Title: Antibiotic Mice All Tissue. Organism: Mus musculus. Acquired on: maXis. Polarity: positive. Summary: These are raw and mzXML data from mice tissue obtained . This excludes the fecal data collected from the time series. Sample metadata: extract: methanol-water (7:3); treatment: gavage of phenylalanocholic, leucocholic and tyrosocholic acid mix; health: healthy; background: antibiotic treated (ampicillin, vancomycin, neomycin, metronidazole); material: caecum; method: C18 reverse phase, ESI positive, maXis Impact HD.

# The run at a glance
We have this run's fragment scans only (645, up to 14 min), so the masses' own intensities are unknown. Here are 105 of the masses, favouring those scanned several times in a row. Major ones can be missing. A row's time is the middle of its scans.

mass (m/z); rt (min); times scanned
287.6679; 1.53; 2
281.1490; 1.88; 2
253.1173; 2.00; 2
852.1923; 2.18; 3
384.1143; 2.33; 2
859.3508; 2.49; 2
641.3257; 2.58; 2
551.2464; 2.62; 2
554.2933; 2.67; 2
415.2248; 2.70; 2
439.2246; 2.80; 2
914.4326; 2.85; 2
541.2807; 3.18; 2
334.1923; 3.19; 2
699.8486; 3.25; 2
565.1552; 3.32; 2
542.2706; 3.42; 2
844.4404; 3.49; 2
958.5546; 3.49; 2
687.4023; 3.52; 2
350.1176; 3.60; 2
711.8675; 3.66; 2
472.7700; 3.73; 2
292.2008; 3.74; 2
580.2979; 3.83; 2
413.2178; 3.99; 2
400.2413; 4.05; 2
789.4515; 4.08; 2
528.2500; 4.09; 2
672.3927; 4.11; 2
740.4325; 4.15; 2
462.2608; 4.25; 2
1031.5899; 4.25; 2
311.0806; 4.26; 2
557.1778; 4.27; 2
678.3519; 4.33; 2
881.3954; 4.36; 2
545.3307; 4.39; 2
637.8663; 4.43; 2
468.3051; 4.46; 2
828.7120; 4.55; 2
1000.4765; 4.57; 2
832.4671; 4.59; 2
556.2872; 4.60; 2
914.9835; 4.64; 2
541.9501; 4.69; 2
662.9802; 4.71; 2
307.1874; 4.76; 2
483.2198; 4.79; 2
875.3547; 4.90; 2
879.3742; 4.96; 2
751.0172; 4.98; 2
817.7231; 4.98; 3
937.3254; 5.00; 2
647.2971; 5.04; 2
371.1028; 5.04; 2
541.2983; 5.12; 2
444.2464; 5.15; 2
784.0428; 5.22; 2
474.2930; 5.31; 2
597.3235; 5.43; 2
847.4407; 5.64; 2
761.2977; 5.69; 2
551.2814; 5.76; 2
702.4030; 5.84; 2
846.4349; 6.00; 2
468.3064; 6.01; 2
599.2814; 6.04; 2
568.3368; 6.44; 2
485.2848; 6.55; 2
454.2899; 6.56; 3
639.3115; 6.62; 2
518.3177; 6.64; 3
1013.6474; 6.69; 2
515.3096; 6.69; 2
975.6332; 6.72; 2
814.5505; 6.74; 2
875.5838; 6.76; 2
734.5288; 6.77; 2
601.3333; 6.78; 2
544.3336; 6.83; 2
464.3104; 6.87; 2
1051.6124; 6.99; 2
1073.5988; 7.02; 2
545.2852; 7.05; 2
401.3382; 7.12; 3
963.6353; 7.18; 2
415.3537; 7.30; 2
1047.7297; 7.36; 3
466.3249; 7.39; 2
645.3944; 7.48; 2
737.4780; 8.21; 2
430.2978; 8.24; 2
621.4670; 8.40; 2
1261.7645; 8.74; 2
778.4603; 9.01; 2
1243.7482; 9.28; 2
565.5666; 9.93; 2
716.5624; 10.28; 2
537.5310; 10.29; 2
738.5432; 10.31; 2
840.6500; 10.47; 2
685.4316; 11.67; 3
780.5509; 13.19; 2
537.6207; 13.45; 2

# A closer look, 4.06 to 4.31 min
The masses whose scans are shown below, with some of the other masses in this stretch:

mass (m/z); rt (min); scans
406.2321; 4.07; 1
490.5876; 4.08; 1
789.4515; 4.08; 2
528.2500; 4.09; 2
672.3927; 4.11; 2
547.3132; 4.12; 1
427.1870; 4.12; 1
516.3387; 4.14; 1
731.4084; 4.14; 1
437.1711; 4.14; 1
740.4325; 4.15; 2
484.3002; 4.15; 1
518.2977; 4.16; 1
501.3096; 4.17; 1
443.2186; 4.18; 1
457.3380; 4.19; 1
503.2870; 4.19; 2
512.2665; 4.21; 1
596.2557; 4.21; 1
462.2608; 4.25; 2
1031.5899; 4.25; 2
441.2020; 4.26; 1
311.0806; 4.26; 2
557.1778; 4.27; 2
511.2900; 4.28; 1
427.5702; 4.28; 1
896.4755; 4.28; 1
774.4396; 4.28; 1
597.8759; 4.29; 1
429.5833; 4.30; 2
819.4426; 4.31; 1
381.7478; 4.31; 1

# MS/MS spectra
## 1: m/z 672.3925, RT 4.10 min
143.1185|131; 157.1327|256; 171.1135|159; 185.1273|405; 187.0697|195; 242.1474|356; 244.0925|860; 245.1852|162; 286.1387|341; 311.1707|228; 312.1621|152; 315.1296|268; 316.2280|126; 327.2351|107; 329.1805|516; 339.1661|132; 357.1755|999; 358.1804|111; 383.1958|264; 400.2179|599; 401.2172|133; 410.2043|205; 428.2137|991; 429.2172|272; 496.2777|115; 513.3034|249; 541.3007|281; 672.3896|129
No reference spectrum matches. No confident formula.

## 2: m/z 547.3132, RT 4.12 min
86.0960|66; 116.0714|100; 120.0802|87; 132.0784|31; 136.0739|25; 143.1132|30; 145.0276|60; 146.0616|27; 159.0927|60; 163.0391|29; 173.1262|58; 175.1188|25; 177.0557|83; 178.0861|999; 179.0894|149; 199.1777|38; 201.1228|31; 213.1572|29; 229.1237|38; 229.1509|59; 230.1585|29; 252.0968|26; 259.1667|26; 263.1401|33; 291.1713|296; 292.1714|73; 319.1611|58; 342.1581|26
Likely formula C28H42N4O7 ([M+H]+, ion C28H43N4O7+). Confidence 0.76.
Fragment ions:
  86.0960: C5H12N+
  145.0276: C9H5O2+
  173.1262: C8H17N2O2+
  178.0861: C10H12NO2+
  291.1713: C21H23O+

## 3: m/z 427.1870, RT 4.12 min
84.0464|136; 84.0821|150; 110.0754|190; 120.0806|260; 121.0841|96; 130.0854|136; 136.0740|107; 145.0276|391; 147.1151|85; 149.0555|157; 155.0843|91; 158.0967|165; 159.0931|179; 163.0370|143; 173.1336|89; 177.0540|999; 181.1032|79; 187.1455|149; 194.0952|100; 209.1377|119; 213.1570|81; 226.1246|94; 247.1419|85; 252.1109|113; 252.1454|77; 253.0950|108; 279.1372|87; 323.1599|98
Best ion formula, uncertain: C23H27N2O6+. Confidence 0.52.
Fragment ions:
  130.0854: C6H12NO2+
  136.0740: C8H10NO+
  145.0276: C9H5O2+
  147.1151: C11H15+
  149.0555: C4H9N2O4+
  155.0843: C12H11+
  158.0967: C11H12N+
  163.0370: C9H7O3+
  177.0540: C10H9O3+
  187.1455: C14H19+
  194.0952: C14H12N+
  213.1570: C11H21N2O2+
  247.1419: C14H19N2O2+
  253.0950: C15H13N2O2+
  279.1372: C19H19O2+

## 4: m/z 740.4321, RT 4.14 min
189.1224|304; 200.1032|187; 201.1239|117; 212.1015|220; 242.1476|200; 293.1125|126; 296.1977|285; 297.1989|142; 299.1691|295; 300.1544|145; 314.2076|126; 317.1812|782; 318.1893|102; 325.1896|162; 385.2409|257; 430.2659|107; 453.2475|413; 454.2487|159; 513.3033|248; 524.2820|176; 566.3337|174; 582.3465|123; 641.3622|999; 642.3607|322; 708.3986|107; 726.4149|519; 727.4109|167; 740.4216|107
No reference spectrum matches. No confident formula. Mass differences fit CH4O to 708.3986.

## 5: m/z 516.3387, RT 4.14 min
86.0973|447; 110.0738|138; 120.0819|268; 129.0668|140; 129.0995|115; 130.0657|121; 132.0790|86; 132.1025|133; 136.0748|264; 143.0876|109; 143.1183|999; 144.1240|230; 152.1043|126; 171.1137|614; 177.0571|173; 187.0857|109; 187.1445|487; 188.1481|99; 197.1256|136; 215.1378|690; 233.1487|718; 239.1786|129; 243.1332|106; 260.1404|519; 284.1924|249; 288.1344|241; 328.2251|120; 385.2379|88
The ion is C24H46N5O7+. A better scan would help confirm this.

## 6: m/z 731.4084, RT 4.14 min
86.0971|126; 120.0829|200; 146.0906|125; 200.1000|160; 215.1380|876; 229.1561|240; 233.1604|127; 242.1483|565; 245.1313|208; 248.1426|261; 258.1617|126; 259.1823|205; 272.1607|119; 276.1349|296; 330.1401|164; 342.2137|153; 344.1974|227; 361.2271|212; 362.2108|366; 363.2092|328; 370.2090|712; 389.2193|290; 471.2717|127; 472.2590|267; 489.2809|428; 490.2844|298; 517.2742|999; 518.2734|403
Likely formula C35H54N8O9 ([M+H]+, ion C35H55N8O9+). Confidence 0.75.
Fragment ions:
  86.0971: C5H12N+
  146.0906: C5H12N3O2+
  200.1000: C6H12N6O2+•
  215.1380: C10H19N2O3+
  233.1604: C9H21N4O3+
  242.1483: C11H20N3O3+
  248.1426: C18H18N+
  258.1617: C17H22O2+•
  330.1401: C12H20N5O6+
  518.2734: C28H40NO8+

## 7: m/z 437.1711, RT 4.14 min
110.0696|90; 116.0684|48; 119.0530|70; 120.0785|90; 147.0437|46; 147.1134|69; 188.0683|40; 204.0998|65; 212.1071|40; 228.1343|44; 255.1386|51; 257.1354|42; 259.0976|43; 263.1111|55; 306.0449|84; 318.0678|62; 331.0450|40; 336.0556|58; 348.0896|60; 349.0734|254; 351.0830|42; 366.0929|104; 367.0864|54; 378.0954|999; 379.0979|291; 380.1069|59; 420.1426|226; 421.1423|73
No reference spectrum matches. No confident formula. Mass differences fit NH3 to 420.1426, C3H9N to 378.0954.

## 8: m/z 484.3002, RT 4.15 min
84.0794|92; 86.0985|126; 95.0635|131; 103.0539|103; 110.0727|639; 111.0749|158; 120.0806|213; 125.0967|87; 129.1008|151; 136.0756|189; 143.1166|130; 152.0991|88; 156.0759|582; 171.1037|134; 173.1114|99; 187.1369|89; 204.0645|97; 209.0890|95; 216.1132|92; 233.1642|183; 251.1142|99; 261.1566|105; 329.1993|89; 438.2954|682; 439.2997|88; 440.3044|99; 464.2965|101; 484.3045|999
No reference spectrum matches. Tentative formulas, best first: C24H42N3O7+, score 0.48. Mass differences fit CH2O2 to 438.2954. Low-mass fragments fit 136.0756 C8H10NO+, 103.0539 C8H7+, 84.0794 C5H10N+.

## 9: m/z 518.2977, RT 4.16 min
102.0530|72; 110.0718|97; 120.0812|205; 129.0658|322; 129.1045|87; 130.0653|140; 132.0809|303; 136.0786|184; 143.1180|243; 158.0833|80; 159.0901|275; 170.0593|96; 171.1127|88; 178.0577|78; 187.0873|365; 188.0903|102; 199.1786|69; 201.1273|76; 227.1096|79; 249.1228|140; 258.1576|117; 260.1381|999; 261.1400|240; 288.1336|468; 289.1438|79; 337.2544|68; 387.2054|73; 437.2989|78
Likely formula C26H39N5O6 ([M+H]+, ion C26H40N5O6+). Confidence 0.85.
Ranked candidates for C26H39N5O6 [M+H]+:
  5% CC(C)CC(NC(=O)C(NC(=O)C(Cc1c[nH]c2ccccc12)NC(=O)C(N)C(C)O)C(C)C)C(=O)O (in silico)
  5% CCC(C)C(NC(=O)C(NC(=O)C(Cc1c[nH]c2ccccc12)NC(=O)C(N)C(C)O)C(C)C)C(=O)O (in silico)
  90% other
Fragment ions:
  129.0658: C5H9N2O2+
  130.0653: C9H8N+
  132.0809: C9H10N+
  143.1180: C7H15N2O+
  159.0901: C10H11N2+
  170.0593: C11H8NO+
  171.1127: C8H15N2O2+
  199.1786: C11H23N2O+
  201.1273: C14H17O+
  249.1228: C13H17N2O3+
  258.1576: C15H20N3O+
  260.1381: C14H18N3O2+
  288.1336: C15H18N3O3+
  289.1438: C17H21O4+
  387.2054: C25H27N2O2+

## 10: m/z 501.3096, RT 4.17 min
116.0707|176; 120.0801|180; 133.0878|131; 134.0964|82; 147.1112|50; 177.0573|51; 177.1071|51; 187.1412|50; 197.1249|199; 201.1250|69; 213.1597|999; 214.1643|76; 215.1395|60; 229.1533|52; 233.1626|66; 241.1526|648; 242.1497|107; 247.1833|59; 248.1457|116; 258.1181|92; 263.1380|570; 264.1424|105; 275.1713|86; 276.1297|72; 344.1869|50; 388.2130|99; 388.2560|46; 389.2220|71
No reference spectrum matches. No confident formula. Low-mass fragments fit 134.0964 C9H12N+, 116.0707 C5H10NO2+.

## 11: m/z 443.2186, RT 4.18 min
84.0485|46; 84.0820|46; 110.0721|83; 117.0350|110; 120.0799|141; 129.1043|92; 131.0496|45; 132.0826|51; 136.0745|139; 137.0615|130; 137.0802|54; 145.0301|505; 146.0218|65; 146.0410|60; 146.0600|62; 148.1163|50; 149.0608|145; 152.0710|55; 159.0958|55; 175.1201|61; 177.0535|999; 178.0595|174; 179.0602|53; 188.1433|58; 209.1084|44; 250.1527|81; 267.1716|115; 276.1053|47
Best ion formula, uncertain: C24H31N2O6+. A better scan would help confirm this. Confidence 0.90.
Fragment ions:
  136.0745: C8H10NO+
  146.0600: C9H8NO+
  177.0535: C10H9O3+
  188.1433: C13H18N+
  267.1716: C19H23O+

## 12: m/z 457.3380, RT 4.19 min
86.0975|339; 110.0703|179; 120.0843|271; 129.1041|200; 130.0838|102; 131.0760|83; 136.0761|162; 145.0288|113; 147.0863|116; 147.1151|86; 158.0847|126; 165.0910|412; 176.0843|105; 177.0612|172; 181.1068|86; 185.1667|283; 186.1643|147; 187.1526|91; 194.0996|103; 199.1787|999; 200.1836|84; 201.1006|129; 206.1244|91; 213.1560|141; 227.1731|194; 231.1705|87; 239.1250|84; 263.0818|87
Best ion formula, uncertain: C23H45N4O5+. Confidence 0.52.
Fragment ions:
  110.0703: C5H8N3+
  136.0761: C8H10NO+
  145.0288: C9H5O2+
  147.0863: C4H11N4O2+
  147.1151: C11H15+
  165.0910: C10H13O2+
  177.0612: C4H9N4O4+
  199.1787: C11H23N2O+
  201.1006: C12H13N2O+
  227.1731: C12H23N2O2+
  231.1705: C11H23N2O3+

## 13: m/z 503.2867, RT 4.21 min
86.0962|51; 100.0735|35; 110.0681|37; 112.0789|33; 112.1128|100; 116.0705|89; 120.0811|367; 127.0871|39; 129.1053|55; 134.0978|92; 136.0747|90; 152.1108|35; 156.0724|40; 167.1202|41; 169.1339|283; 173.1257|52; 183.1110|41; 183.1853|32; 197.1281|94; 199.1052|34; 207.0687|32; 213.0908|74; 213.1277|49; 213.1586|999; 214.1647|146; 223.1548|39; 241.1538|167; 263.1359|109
Likely formula C26H38N4O6 ([M+H]+, ion C26H39N4O6+). Confidence 0.90.
Fragment ions:
  86.0962: C5H12N+
  116.0705: C5H10NO2+
  136.0747: C8H10NO+
  183.1110: C9H15N2O2+
  197.1281: C10H17N2O2+
  213.0908: C14H13O2+
  213.1277: C15H17O+
  213.1586: C11H21N2O2+
  241.1538: C12H21N2O3+
  263.1359: C14H19N2O3+

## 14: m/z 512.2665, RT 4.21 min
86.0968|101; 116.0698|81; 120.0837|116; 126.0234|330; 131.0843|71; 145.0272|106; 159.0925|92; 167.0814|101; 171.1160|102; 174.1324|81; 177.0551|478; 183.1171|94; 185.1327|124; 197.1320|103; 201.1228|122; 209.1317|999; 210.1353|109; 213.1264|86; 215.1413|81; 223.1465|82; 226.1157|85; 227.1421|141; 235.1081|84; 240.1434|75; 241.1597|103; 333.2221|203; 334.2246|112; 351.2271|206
Best ion formula, uncertain: C26H42NO7S+. Confidence 0.54.
Fragment ions:
  86.0968: C5H12N+
  116.0698: C5H10NO2+
  131.0843: C10H11+
  145.0272: C9H5O2+
  171.1160: C13H15+
  177.0551: C13H7N+•
  183.1171: C14H15+
  185.1327: C14H17+
  197.1320: C15H17+
  209.1317: C16H17+
  213.1264: C15H17O+
  215.1413: C15H19O+
  223.1465: C17H19+
  227.1421: C16H19O+
  240.1434: C9H22NO6+
  241.1597: C14H25OS+
  333.2221: C21H33OS+
  334.2246: C24H30O+•
  351.2271: C24H31O2+

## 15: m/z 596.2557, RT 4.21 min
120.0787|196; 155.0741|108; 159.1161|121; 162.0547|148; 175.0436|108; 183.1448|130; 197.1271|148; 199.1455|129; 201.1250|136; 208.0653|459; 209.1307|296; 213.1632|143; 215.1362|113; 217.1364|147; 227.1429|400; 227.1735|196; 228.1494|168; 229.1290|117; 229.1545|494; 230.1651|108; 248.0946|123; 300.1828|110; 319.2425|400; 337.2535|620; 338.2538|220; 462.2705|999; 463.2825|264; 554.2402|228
Best ion formula, uncertain: C26H46NO10S2+. Confidence 0.62.
Ranked candidates for C26H45NO10S2 [M+H]+:
  23% 3-Sulfocholyltaurine, CC(CCC(=O)NCCS(=O)(=O)O)C1CCC2C3C(O)CC4CC(OS(=O)(=O)O)CCC4(C)C3CC(O)C12C
  10% CC(CCC(=O)NCCS(=O)(=O)O)C1CCC2C3C(OS(=O)(=O)O)CC4CC(O)CCC4(C)C3CC(O)C12C
  6% CC(CCC(=O)NCCS(=O)(=O)O)C1CCC2C3C(OS(=O)(=O)O)C(O)C4CC(O)CCC4(C)C3CCC12C
  61% other
Fragment ions:
  159.1161: C12H15+
  162.0547: C9H8NO2+
  175.0436: C10H9NS+•
  199.1455: C15H19+
  201.1250: C14H17O+
  209.1307: C16H17+
  213.1632: C16H21+
  227.1429: C16H19O+
  228.1494: C16H20O+•
  230.1651: C16H22O+•
  248.0946: C10H18NO4S+
  337.2535: C21H37OS+
  338.2538: C16H36NO6+
  554.2402: C24H44NO9S2+ (loss of C2H2O)

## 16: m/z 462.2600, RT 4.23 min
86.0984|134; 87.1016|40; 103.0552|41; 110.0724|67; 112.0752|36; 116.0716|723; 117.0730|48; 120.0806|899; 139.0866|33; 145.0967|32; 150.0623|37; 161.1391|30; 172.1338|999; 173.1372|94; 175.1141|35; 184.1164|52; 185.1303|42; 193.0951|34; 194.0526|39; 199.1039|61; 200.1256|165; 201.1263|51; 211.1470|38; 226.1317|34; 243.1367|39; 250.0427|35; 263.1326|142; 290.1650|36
Best ion formula, uncertain: C24H36N3O6+.

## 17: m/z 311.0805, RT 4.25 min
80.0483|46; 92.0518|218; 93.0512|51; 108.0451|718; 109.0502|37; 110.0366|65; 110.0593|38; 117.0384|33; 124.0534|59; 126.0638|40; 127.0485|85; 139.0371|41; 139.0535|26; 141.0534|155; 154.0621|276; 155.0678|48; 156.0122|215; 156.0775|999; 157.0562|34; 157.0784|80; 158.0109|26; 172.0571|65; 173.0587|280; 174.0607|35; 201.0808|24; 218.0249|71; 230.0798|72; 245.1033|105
[M+H]+ of C12H14N4O4S, probably Sulfadimethoxine, COc1cc(NS(=O)(=O)c2ccc(N)cc2)nc(OC)n1. Confidence 0.76.
Ranked candidates for C12H14N4O4S [M+H]+:
  76% Sulfadimethoxine, COc1cc(NS(=O)(=O)c2ccc(N)cc2)nc(OC)n1
  9% sulphamoprine, COc1cc(OC)nc(NS(=O)(=O)c2ccc(N)cc2)n1
  5% Sulfadoxine, COc1ncnc(NS(=O)(=O)c2ccc(N)cc2)c1OC
  10% other
Fragment ions:
  80.0483: C5H6N+
  92.0518: C3H10NS+
  127.0485: C5H7N2O2+
  139.0371: C7H7O3+
  141.0534: C7H9O3+
  154.0621: C8H10O3+•
  218.0249: C11H8NO2S+ (loss of CH7N3O2)
  245.1033: C12H13N4O2+ (loss of H2O2S)

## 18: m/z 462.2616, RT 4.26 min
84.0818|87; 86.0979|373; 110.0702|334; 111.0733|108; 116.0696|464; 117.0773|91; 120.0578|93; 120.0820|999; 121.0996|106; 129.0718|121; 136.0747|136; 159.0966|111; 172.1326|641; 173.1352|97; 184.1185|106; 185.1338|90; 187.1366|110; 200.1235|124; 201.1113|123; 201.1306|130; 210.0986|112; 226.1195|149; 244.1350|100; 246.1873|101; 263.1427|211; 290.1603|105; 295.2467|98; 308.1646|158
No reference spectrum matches. No confident formula. Low-mass fragments fit 116.0696 C5H10NO2+.

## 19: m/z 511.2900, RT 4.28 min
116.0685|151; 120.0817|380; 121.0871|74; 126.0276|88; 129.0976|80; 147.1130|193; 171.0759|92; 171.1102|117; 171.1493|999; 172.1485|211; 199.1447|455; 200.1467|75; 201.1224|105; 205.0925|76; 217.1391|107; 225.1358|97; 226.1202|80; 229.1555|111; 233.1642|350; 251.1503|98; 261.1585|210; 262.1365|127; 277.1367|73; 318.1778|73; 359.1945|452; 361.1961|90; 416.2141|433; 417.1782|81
Best ion formula, uncertain: C26H40N4NaO5+. This ion alone may not settle the call. Confidence 0.56.
Fragment ions:
  171.1102: C6H16N2NaO2+
  171.1493: C9H19N2O+
  233.1642: C14H21N2O+

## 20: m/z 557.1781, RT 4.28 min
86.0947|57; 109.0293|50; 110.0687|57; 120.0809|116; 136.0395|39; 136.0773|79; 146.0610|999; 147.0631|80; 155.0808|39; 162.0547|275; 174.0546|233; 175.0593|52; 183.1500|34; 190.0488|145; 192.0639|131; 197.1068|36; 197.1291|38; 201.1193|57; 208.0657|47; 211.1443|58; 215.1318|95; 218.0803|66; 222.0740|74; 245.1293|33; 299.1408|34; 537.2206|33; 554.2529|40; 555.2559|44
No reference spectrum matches. No confident formula. Low-mass fragments fit 86.0947 C5H12N+.

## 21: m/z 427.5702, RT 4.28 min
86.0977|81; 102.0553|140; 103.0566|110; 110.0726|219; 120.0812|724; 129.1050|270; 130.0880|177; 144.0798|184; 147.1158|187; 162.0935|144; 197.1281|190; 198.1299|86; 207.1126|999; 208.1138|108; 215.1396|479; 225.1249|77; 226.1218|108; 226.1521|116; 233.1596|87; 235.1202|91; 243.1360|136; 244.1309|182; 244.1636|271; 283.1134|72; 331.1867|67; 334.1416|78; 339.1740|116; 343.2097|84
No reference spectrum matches. No confident formula. Low-mass fragments fit 147.1158 C11H15+, 144.0798 C10H10N+, 102.0553 C4H8NO2+.

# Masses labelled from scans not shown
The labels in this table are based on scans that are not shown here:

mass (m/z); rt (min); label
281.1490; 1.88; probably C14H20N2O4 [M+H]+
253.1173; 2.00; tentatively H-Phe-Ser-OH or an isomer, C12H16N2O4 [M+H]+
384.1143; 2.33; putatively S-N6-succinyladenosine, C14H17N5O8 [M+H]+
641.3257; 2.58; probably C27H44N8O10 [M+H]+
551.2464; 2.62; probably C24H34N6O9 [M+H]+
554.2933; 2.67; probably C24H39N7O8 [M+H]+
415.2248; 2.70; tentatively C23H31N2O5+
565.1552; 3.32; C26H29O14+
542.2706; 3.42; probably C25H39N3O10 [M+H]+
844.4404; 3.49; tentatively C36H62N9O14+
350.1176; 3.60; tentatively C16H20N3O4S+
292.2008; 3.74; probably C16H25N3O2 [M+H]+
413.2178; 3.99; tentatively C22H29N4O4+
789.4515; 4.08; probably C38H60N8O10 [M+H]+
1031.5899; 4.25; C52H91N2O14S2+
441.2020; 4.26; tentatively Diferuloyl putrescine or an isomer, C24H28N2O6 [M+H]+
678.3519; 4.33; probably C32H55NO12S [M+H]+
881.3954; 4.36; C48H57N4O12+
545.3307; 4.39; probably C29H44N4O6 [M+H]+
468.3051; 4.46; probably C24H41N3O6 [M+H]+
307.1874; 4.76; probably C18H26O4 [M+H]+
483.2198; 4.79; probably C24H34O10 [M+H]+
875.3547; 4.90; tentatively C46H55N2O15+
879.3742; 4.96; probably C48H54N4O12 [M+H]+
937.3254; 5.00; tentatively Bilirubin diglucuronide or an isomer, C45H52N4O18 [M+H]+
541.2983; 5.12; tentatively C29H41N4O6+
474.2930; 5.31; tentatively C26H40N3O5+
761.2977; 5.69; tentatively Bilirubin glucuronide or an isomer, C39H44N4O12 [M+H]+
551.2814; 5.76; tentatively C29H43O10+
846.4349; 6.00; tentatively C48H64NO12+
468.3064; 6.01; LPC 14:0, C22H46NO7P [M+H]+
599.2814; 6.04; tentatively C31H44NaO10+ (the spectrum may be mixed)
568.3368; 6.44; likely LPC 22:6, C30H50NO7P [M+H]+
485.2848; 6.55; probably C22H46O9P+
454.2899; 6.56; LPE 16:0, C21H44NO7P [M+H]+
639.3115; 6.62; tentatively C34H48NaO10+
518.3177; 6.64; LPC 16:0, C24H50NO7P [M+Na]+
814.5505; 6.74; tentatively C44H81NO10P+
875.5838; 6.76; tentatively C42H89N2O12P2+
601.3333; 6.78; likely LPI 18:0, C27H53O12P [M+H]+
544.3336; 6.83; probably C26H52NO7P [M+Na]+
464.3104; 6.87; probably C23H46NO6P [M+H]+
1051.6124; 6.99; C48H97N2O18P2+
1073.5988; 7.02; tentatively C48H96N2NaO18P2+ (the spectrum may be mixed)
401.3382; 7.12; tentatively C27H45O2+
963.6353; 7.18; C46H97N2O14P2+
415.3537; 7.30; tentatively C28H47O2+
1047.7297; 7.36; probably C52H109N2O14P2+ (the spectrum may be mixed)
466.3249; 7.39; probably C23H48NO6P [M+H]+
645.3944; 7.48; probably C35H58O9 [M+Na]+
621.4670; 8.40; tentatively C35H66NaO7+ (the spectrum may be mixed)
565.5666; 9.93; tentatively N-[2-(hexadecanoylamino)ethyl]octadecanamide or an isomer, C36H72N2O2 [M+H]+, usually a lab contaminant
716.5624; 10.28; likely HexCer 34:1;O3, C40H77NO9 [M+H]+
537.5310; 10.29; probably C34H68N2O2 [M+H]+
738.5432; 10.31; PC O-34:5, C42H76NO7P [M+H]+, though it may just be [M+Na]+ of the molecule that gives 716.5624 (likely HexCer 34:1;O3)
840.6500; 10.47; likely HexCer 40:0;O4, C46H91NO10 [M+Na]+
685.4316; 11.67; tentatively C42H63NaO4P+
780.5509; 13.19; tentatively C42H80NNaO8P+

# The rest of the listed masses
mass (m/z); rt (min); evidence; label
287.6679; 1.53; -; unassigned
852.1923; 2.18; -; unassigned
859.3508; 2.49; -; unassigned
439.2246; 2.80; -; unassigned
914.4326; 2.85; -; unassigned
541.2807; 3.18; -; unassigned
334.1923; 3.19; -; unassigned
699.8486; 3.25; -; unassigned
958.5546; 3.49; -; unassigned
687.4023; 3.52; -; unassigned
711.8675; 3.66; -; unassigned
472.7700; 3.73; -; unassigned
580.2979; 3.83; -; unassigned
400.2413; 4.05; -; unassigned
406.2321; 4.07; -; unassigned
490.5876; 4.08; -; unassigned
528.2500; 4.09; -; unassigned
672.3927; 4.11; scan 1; unassigned
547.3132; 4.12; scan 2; probably C28H42N4O7 [M+H]+
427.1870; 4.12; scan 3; tentatively C23H27N2O6+
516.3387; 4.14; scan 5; probably C24H46N5O7+
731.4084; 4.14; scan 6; probably C35H54N8O9 [M+H]+
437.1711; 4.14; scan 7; unassigned
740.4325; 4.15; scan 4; unassigned
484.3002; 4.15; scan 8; unassigned
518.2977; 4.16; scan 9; probably C26H39N5O6 [M+H]+
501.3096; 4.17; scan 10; unassigned
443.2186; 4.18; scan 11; tentatively C24H31N2O6+
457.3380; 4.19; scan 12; tentatively C23H45N4O5+
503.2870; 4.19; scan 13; probably C26H38N4O6 [M+H]+
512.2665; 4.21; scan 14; tentatively C26H42NO7S+
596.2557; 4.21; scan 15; tentatively C26H46NO10S2+
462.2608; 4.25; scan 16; tentatively C24H36N3O6+
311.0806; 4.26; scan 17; likely Sulfadimethoxine, C12H14N4O4S [M+H]+, often an added standard
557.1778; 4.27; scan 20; unassigned
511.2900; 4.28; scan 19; tentatively C26H40N4NaO5+
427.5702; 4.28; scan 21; unassigned
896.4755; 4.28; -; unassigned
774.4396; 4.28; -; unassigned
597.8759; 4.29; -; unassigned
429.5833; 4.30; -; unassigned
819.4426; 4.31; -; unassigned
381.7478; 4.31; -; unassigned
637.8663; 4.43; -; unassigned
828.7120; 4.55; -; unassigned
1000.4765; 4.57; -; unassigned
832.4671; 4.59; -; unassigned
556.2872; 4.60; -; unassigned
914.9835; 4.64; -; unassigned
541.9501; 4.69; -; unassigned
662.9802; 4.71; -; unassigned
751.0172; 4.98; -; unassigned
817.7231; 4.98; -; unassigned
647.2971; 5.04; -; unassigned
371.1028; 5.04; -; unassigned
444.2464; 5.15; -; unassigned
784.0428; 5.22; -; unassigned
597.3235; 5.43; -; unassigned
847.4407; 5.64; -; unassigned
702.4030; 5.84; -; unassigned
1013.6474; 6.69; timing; probably [2M+Na]+ of the molecule that gives 518.3177 (LPC 16:0)
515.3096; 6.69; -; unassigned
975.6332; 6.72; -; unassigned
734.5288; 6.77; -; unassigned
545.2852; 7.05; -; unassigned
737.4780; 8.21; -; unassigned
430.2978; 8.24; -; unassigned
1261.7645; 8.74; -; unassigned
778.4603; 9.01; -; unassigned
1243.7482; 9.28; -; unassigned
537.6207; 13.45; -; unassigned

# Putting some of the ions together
- At 6.64 min, 2 masses probably come from one molecule, LPC 16:0 (C24H50NO7P): 518.3177 [M+Na]+ and 1013.6474 [2M+Na]+.